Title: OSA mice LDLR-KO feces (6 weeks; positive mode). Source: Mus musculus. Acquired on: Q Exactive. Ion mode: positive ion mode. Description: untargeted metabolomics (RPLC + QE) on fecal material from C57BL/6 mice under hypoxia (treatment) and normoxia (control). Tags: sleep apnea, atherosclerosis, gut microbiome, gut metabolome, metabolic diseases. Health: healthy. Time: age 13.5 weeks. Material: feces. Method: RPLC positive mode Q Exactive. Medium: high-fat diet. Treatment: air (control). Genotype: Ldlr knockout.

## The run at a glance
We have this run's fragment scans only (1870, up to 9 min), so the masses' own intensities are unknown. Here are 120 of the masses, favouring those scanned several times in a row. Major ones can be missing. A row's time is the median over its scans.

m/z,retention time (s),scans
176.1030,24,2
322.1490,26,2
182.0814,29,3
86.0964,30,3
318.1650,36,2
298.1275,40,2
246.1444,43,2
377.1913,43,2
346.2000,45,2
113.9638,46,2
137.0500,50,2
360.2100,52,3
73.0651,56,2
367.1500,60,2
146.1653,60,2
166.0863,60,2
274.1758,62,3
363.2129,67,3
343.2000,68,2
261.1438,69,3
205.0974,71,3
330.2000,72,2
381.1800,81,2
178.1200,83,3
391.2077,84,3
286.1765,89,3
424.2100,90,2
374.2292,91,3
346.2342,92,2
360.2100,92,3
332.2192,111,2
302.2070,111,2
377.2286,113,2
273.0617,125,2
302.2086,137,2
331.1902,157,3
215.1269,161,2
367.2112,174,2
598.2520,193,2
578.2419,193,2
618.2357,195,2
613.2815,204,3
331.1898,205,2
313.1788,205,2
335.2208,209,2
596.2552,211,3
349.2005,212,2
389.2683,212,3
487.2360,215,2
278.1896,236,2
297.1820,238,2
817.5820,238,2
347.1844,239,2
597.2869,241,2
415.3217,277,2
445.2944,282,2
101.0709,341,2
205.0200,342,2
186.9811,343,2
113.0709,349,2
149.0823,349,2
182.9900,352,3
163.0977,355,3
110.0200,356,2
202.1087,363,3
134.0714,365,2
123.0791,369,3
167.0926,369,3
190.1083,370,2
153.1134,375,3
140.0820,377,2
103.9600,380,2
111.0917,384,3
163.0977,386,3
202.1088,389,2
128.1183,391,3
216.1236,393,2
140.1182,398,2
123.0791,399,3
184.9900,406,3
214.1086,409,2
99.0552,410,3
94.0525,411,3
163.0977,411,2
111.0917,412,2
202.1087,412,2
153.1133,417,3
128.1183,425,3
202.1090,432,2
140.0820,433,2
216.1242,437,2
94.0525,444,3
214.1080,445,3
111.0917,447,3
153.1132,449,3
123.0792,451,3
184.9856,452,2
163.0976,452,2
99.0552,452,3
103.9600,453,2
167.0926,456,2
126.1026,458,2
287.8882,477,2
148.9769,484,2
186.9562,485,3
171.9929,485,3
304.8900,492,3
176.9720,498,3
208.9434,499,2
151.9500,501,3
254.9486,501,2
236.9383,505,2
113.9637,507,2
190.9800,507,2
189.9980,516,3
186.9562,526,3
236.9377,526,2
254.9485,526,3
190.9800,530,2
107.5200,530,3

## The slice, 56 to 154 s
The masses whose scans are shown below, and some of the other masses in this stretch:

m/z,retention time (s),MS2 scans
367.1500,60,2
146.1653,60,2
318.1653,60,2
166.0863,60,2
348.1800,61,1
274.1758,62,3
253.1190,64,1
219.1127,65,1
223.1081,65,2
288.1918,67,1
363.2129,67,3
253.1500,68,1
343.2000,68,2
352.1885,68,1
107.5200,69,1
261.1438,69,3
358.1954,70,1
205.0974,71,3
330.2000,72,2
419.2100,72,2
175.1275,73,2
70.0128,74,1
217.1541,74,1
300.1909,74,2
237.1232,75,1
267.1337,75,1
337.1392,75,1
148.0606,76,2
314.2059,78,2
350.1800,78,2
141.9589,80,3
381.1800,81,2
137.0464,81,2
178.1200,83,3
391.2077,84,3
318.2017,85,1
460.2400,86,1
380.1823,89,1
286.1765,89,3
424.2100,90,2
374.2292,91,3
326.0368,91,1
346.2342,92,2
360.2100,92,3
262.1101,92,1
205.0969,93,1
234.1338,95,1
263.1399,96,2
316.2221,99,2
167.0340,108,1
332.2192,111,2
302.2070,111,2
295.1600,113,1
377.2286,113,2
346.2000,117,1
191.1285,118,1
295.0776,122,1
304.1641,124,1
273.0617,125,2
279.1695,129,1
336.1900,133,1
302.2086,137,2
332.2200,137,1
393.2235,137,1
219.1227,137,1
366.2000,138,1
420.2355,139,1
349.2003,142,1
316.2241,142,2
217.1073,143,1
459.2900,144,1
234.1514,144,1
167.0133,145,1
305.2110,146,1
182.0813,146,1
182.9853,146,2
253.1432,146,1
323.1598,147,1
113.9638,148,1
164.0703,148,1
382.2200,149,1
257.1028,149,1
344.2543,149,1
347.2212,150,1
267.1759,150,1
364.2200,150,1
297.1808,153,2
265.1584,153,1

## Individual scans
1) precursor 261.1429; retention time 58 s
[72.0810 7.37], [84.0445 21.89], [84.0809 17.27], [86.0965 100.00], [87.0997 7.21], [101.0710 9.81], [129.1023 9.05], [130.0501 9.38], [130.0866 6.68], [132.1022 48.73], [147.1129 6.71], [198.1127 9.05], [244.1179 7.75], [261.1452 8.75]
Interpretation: [M+H]+ of C11H20N2O5. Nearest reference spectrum gamma-Glutamylleucine, CC(C)CC(N=C(O)CCC(N)C(=O)O)C(=O)O; the fit is partial, so an isomer is as likely.

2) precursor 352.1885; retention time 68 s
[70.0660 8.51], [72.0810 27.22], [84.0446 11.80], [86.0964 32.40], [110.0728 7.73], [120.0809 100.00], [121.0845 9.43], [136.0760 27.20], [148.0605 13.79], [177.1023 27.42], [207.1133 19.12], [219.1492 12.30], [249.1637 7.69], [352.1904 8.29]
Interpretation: Ion C17H26N3O5+, likely [M+H]+ of C17H25N3O5; structure open. A better scan would help confirm this. Confidence 0.80.

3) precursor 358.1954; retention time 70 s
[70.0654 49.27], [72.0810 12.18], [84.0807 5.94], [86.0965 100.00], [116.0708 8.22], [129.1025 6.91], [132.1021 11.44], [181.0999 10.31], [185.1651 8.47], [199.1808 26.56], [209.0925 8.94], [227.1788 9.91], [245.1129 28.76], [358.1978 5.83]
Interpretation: Ion C16H28N3O6+, likely [M+H]+ of C16H27N3O6; structure open. Confidence 0.98. Likely class: Carboxylic acids and derivatives.
Ranked candidates for C16H27N3O6 [M+H]+: Pro-Glu-Ile, CCC(C)C(NC(=O)C(CCC(=O)O)NC(=O)C1CCCN1)C(=O)O: 0.12; Glu-Ile-Pro, CCC(C)C(NC(=O)C(N)CCC(=O)O)C(=O)N1CCCC1C(=O)O: 0.03; not listed: 0.85

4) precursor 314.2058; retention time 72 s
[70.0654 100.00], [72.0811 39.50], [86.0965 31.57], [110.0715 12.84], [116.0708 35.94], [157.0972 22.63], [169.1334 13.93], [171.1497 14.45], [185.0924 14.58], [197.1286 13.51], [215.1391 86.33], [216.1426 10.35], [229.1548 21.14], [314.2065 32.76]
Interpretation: Ion C15H28N3O4+, likely [M+H]+ of C15H27N3O4; structure open. Confidence 0.95.

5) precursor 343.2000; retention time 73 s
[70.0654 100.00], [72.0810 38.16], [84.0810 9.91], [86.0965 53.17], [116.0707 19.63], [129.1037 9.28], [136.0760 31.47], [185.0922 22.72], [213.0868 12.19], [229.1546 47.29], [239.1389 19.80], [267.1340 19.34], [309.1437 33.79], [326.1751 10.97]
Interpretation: Ion C15H27N4O5+, likely [M+H]+ of C15H26N4O5; structure open. Confidence 0.99.

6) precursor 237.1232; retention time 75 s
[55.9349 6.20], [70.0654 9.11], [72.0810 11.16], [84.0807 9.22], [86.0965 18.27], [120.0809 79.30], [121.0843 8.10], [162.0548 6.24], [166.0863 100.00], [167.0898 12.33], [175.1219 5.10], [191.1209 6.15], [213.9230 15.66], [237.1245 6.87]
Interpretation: Ion C12H17N2O3+, likely [M+H]+ of C12H16N2O3; structure open. Confidence 0.99.
Ranked candidates for C12H16N2O3 [M+H]+: Ala-phe, CC(N)C(=O)NC(Cc1ccccc1)C(=O)O: 0.26; beta-Ala-Phe, NCCC(=O)NC(Cc1ccccc1)C(=O)O: 0.05; 2-[[2-(methylamino)acetyl]amino]-3-phenylpropanoic acid, CNCC(=O)NC(Cc1ccccc1)C(=O)O (in silico): 0.03; not listed: 0.66

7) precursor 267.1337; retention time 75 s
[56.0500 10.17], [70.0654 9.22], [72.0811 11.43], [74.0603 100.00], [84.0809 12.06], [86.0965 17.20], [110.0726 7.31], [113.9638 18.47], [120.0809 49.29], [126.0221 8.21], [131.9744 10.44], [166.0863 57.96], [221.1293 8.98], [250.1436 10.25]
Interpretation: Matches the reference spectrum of H-Thr-Phe-OH. Formula C13H18N2O4, ion [M+H]+, structure c1cccc(CC(NC(=O)C(N)C(C)O)C(=O)O)c1.

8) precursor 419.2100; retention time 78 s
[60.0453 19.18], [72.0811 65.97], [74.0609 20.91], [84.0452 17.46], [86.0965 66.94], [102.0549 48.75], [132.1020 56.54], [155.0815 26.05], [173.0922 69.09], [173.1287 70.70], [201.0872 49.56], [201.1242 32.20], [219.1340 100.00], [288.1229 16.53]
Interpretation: Ion C17H31N4O8+, likely [M+H]+ of C17H30N4O8; structure open. Confidence 0.97.

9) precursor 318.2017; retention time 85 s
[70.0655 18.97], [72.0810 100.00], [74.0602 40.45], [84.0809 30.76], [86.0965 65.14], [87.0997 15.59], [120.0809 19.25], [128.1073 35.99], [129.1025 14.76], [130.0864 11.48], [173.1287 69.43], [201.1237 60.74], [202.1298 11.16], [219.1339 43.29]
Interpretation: Ion C14H28N3O5+, likely [M+H]+ of C14H27N3O5; structure open. Confidence 0.99.
Ranked candidates for C14H27N3O5 [M+H]+: Val-Thr-Val, CC(C)C(N)C(=O)NC(C(=O)NC(C(=O)O)C(C)C)C(C)O: 0.26; not listed: 0.74

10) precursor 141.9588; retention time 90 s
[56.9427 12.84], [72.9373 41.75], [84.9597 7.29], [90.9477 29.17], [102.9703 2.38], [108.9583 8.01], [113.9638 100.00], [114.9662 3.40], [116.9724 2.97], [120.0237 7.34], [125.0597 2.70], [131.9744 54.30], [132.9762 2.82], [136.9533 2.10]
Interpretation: Reads as inorganic or metal-containing ion. Confidence 0.80.

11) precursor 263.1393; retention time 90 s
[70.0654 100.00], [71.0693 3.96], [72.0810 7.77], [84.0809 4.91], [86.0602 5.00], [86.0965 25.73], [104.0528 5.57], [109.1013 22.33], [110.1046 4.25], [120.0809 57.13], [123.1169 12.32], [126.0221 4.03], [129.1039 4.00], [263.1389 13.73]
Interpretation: Tentatively Prolylyphenylalanine, O=C(O)C(Cc1ccccc1)NC(=O)C1CCCN1 or a related isomer (C14H18N2O3, [M+H]+). Confidence 0.68.

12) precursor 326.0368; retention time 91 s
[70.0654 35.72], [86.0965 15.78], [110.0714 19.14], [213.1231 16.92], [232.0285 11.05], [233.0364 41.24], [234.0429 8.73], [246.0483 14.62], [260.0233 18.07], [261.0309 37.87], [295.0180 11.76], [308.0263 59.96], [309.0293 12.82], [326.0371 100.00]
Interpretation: Neutral losses: H2O to 308.0263. [M+H]+ of C11H11N5O3S2, probably Urothion, CSc1c(C(O)CO)sc2nc3nc(N)[nH]c(=O)c3nc12. Confidence 0.77.
Ranked candidates for C11H11N5O3S2 [M+H]+: Urothion, CSc1c(C(O)CO)sc2nc3nc(N)[nH]c(=O)c3nc12: 0.77; not listed: 0.23

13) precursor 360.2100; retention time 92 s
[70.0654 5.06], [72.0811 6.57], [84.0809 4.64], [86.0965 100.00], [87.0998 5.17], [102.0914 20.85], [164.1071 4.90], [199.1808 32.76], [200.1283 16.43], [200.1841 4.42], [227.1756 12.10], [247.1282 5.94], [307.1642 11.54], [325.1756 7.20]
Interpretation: Tentatively Leu-Ile-Asp, CCC(C)C(NC(=O)C(N)CC(C)C)C(=O)NC(CC(=O)O)C(=O)O or a related isomer (C16H29N3O6, [M+H]+). Confidence 0.51.

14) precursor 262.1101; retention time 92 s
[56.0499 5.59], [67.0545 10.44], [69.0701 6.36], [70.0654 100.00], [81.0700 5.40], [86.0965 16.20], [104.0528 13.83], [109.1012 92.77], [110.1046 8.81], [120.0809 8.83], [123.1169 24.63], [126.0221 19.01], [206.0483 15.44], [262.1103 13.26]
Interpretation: Neutral losses: C4H8 to 206.0483. Tentative composition C11H20NO4S+. Confidence 0.73.

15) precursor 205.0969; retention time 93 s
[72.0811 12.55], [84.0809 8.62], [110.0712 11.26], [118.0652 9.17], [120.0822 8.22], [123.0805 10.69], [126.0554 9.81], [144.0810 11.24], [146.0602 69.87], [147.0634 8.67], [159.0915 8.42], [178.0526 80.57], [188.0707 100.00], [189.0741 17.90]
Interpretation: Neutral losses: NH3 to 188.0707. [M+H]+ of C11H12N2O2, probably Tryptophan, NC(Cc1c[nH]c2ccccc12)C(=O)O. Confidence 0.87.
Ranked candidates for C11H12N2O2 [M+H]+: Tryptophan, NC(Cc1c[nH]c2ccccc12)C(=O)O: 0.87; not listed: 0.13

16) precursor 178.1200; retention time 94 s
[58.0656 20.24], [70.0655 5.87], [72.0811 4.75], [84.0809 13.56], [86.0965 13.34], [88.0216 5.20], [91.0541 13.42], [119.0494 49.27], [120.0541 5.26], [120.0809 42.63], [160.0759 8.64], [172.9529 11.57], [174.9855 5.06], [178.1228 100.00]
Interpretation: Ion C11H16NO+, likely [M+H]+ of C11H15NO; structure open. Confidence 0.87.

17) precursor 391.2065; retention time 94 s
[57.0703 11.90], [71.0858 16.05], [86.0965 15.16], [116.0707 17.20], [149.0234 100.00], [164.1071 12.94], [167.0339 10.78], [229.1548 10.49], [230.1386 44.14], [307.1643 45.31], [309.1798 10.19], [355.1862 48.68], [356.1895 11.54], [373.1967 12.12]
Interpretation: Neutral losses: H2O to 373.1967, 2 H2O to 355.1862, C6H10O5 to 229.1548. Ion C17H31N2O8+, likely [M+H]+ of C17H30N2O8; structure open. Confidence 0.82. Likely class: Carboxylic acids and derivatives. A better scan would help confirm this.
Ranked candidates for C17H30N2O8 [M+H]+: CC(C)CC(NCC(=O)C(O)C(O)C(O)CO)C(=O)N1CCCC1C(=O)O (in silico): 0.14; not listed: 0.86

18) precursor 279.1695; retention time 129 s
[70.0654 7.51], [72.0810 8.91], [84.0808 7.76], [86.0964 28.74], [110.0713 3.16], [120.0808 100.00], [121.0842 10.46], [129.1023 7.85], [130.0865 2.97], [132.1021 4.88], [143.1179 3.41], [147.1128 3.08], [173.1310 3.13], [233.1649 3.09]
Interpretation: Tentatively H-Leu-Phe-OH, CC(C)CC(N)C(=O)NC(Cc1ccccc1)C(=O)O or a related isomer (C15H22N2O3, [M+H]+). Confidence 0.68.
Ranked candidates for C15H22N2O3 [M+H]+: H-Leu-Phe-OH, CC(C)CC(N)C(=O)NC(Cc1ccccc1)C(=O)O: 0.31; Phenylalanylisoleucine, CCC(C)C(NC(=O)C(N)Cc1ccccc1)C(=O)O: 0.11; H-Ile-Phe, CCC(C)C(N)C(=O)NC(Cc1ccccc1)C(=O)O: 0.08; H-Phe-Leu-OH, CC(C)CC(NC(=O)C(N)Cc1ccccc1)C(=O)O: 0.03; not listed: 0.47

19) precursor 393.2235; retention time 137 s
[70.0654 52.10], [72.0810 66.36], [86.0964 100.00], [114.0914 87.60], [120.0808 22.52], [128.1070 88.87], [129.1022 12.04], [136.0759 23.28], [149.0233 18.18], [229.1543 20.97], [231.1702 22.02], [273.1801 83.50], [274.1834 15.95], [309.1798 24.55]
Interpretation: Neutral losses: C6H10O5 to 231.1702. Ion C17H33N2O8+, likely [M+H]+ of C17H32N2O8; structure open. Confidence 0.83. Likely class: Carboxylic acids and derivatives.

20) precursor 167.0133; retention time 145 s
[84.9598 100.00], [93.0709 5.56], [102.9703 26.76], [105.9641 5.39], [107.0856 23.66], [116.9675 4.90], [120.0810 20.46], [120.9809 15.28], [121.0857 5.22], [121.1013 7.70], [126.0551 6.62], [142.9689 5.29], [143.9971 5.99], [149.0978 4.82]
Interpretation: Likely calcium adduct ion: CaC5H7N2O2+. Confidence 0.54.

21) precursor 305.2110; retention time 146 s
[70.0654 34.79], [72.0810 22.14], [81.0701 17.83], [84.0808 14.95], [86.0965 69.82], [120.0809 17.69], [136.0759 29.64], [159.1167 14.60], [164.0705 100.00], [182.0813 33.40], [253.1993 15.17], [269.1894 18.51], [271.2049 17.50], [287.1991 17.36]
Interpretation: Neutral losses: H2O to 287.1991, 2 H2O to 269.1894. Low-mass fragments fit 86.0965 C5H12N+, 84.0808 C5H10N+, 81.0701 C6H9+, 72.0810 C4H10N+, 70.0654 C4H8N+. Possible markers: 86.0965 (leucine or isoleucine immonium), 70.0654 (proline immonium). No formula scored well. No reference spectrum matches.

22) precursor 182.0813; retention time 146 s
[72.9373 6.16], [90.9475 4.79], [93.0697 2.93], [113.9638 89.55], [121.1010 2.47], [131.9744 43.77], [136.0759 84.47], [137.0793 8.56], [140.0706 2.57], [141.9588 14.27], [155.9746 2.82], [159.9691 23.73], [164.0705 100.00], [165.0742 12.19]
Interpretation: Neutral losses: H2O to 164.0705, CH2O2 to 136.0759. Ion C9H12NO3+, likely [M+H]+ of C9H11NO3; structure open. Confidence 0.90.

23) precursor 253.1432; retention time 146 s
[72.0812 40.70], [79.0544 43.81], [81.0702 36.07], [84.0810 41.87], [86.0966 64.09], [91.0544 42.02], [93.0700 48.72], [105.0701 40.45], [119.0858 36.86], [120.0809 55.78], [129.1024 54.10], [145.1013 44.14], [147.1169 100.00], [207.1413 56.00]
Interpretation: Low-mass fragments fit 147.1169 C11H15+, 145.1013 C11H13+, 120.0809 C8H10N+, 93.0700 C7H9+, 86.0966 C5H12N+. Possible markers: 120.0809 (phenylalanine immonium), 86.0966 (leucine or isoleucine immonium). No formula scored well. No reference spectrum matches.

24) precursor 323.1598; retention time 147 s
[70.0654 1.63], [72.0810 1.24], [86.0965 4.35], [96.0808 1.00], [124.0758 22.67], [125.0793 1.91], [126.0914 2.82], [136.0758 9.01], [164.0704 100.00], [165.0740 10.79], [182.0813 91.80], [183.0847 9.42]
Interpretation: Tentative composition C16H23N2O5+. Confidence 0.51.

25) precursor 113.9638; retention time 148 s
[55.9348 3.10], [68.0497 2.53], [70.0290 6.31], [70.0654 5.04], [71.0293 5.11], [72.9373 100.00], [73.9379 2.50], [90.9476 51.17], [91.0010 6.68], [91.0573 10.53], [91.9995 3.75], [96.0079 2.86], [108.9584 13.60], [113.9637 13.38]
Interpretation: Likely iron adduct ion: FeC2H4NO+. Confidence 0.97.

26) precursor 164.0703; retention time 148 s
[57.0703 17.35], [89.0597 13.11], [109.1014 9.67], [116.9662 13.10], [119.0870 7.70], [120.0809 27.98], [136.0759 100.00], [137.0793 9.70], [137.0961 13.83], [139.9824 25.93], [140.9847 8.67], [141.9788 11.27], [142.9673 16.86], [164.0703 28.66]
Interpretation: Neutral losses: CO to 136.0759, CO2 to 120.0809. Tentatively Tyrosine, NC(Cc1ccc(O)cc1)C(=O)O or a related isomer (C9H11NO3, [M+H-H2O]+). Confidence 0.55.
Ranked candidates for C9H11NO3 [M+H-H2O]+: Tyrosine, NC(Cc1ccc(O)cc1)C(=O)O: 0.07; 3-Hydroxyphenylalanine, NC(Cc1cccc(O)c1)C(=O)O: 0.03; not listed: 0.90

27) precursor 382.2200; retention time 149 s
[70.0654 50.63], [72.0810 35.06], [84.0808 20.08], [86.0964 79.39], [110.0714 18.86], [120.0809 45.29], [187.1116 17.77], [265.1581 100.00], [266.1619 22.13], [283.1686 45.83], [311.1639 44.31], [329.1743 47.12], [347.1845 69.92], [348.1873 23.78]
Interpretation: Neutral losses: H2O + NH3 to 347.1845. Tentative composition C20H32NO6+. A better scan would help confirm this. Confidence 0.87.

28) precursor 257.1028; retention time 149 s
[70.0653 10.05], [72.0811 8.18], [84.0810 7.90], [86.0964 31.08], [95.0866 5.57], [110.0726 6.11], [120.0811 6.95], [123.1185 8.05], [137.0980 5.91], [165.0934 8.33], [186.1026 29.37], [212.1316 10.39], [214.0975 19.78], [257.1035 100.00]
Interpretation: Neutral losses: HNCO to 214.0975. Tentative composition C13H13N4O2+.

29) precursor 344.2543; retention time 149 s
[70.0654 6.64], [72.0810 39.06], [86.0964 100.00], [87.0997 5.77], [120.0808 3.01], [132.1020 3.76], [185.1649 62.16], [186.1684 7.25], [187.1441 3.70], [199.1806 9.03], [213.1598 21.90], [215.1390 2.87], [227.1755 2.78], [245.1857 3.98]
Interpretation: Ion C17H34N3O4+, likely [M+H]+ of C17H33N3O4; structure open. Confidence 0.99.
Ranked candidates for C17H33N3O4 [M+H]+: Val-Ile-Ile, CCC(C)C(NC(=O)C(NC(=O)C(N)C(C)C)C(C)CC)C(=O)O: 0.06; Val-Ile-Leu, CCC(C)C(NC(=O)C(N)C(C)C)C(=O)NC(CC(C)C)C(=O)O: 0.04; Val-Leu-Ile, CCC(C)C(NC(=O)C(CC(C)C)NC(=O)C(N)C(C)C)C(=O)O: 0.03; not listed: 0.87

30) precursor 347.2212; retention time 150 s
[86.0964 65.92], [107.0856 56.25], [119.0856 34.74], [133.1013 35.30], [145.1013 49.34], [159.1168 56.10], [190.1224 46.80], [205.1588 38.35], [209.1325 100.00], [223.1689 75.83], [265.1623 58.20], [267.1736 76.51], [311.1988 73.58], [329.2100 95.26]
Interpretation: Neutral losses: H2O to 329.2100, 2 H2O to 311.1988. Low-mass fragments fit 159.1168 C12H15+, 145.1013 C11H13+, 133.1013 C10H13+, 107.0856 C8H11+, 86.0964 C5H12N+. Possible markers: 86.0964 (leucine or isoleucine immonium). No formula scored well. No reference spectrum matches.

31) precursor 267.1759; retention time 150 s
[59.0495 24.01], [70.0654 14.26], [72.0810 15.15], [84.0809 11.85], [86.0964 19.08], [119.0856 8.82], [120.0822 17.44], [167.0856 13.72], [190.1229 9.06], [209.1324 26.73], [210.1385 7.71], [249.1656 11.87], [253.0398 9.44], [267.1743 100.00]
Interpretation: Neutral losses: H2O to 249.1656. Low-mass fragments fit 119.0856 C9H11+, 72.0810 C4H10N+, 59.0495 C3H7O+. No formula scored well. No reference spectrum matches.

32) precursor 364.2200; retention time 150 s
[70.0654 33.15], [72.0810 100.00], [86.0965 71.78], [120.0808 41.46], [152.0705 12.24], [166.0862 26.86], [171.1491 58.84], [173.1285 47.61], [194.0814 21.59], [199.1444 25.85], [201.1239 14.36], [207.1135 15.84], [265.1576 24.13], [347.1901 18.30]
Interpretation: Ion C19H30N3O4+, likely [M+H]+ of C19H29N3O4; structure open. A better scan would help confirm this. Confidence 0.74.

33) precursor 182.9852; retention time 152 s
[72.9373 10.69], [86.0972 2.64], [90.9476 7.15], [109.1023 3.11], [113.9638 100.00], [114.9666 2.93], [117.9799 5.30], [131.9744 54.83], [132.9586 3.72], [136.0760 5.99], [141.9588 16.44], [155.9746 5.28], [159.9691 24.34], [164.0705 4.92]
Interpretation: Reads as inorganic or metal-containing ion. Confidence 0.80.

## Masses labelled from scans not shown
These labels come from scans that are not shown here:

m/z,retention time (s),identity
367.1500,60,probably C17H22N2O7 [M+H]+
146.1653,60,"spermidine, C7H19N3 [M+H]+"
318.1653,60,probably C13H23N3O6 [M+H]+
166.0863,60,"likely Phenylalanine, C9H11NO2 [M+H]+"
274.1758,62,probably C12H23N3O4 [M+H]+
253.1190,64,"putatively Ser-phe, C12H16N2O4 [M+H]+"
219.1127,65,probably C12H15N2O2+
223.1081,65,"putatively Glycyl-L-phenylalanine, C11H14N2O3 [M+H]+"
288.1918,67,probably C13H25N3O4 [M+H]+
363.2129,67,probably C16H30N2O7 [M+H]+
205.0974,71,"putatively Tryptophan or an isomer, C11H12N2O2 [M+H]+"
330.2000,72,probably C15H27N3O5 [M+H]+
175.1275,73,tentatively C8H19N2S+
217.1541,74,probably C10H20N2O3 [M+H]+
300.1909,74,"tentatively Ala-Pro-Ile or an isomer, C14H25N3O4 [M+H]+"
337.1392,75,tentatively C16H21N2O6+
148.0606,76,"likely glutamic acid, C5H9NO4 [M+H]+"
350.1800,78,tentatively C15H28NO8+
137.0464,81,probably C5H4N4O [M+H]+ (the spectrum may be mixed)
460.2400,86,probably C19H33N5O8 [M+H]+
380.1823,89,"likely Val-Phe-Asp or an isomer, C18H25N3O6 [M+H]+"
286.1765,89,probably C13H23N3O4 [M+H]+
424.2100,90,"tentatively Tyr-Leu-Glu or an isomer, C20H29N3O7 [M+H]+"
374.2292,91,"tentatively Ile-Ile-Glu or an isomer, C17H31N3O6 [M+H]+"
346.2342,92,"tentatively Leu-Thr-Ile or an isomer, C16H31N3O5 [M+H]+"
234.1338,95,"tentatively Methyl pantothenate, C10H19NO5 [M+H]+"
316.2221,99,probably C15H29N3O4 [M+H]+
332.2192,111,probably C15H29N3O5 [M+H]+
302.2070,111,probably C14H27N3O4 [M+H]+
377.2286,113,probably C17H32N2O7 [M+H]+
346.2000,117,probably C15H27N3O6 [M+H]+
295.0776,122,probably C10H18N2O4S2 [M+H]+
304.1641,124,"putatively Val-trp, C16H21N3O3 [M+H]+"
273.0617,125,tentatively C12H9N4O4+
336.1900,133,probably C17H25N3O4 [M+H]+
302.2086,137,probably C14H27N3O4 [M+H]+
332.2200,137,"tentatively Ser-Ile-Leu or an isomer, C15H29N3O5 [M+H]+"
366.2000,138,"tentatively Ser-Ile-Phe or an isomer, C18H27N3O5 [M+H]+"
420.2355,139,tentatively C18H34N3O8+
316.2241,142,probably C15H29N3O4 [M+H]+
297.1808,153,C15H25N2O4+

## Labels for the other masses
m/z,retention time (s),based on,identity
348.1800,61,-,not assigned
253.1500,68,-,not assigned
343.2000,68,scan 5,probably C15H26N4O5 [M+H]+
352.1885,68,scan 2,probably C17H25N3O5 [M+H]+
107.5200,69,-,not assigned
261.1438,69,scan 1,"tentatively gamma-Glutamylleucine or an isomer, C11H20N2O5 [M+H]+"
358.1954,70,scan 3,probably C16H27N3O6 [M+H]+
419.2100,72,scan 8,probably C17H30N4O8 [M+H]+
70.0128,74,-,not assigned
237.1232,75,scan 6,probably C12H16N2O3 [M+H]+
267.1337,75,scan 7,"putatively H-Thr-Phe-OH, C13H18N2O4 [M+H]+"
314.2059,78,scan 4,probably C15H27N3O4 [M+H]+
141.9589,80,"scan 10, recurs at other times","probably an inorganic or metal-containing ion (perhaps background, or a peak's tail)"
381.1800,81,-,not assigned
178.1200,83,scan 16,probably C11H15NO [M+H]+
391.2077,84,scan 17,probably C17H30N2O8 [M+H]+
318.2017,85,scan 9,probably C14H27N3O5 [M+H]+
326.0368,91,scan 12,"likely Urothion, C11H11N5O3S2 [M+H]+"
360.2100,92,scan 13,"tentatively Leu-Ile-Asp or an isomer, C16H29N3O6 [M+H]+"
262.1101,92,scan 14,tentatively C11H20NO4S+
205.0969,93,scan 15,"likely Tryptophan, C11H12N2O2 [M+H]+"
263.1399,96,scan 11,"tentatively Prolylyphenylalanine or an isomer, C14H18N2O3 [M+H]+"
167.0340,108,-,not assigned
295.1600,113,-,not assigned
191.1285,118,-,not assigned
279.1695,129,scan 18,"tentatively H-Leu-Phe-OH or an isomer, C15H22N2O3 [M+H]+"
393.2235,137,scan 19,probably C17H32N2O8 [M+H]+
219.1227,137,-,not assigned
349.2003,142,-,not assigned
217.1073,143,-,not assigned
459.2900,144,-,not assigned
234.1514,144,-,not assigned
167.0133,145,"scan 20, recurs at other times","probably a calcium adduct ion (perhaps background, or a peak's tail)"
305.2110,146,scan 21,not assigned
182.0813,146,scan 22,probably C9H11NO3 [M+H]+
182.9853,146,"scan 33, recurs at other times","probably an inorganic or metal-containing ion (perhaps background, or a peak's tail)"
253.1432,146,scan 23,not assigned
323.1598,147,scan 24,tentatively C16H23N2O5+
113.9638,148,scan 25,probably an iron adduct ion
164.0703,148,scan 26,"tentatively Tyrosine or an isomer, C9H11NO3 [M+H-H2O]+"
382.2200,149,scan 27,tentatively C20H32NO6+
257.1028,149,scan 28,tentatively C13H13N4O2+
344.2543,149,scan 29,probably C17H33N3O4 [M+H]+
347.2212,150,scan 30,not assigned
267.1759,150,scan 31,not assigned
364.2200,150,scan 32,probably C19H29N3O4 [M+H]+
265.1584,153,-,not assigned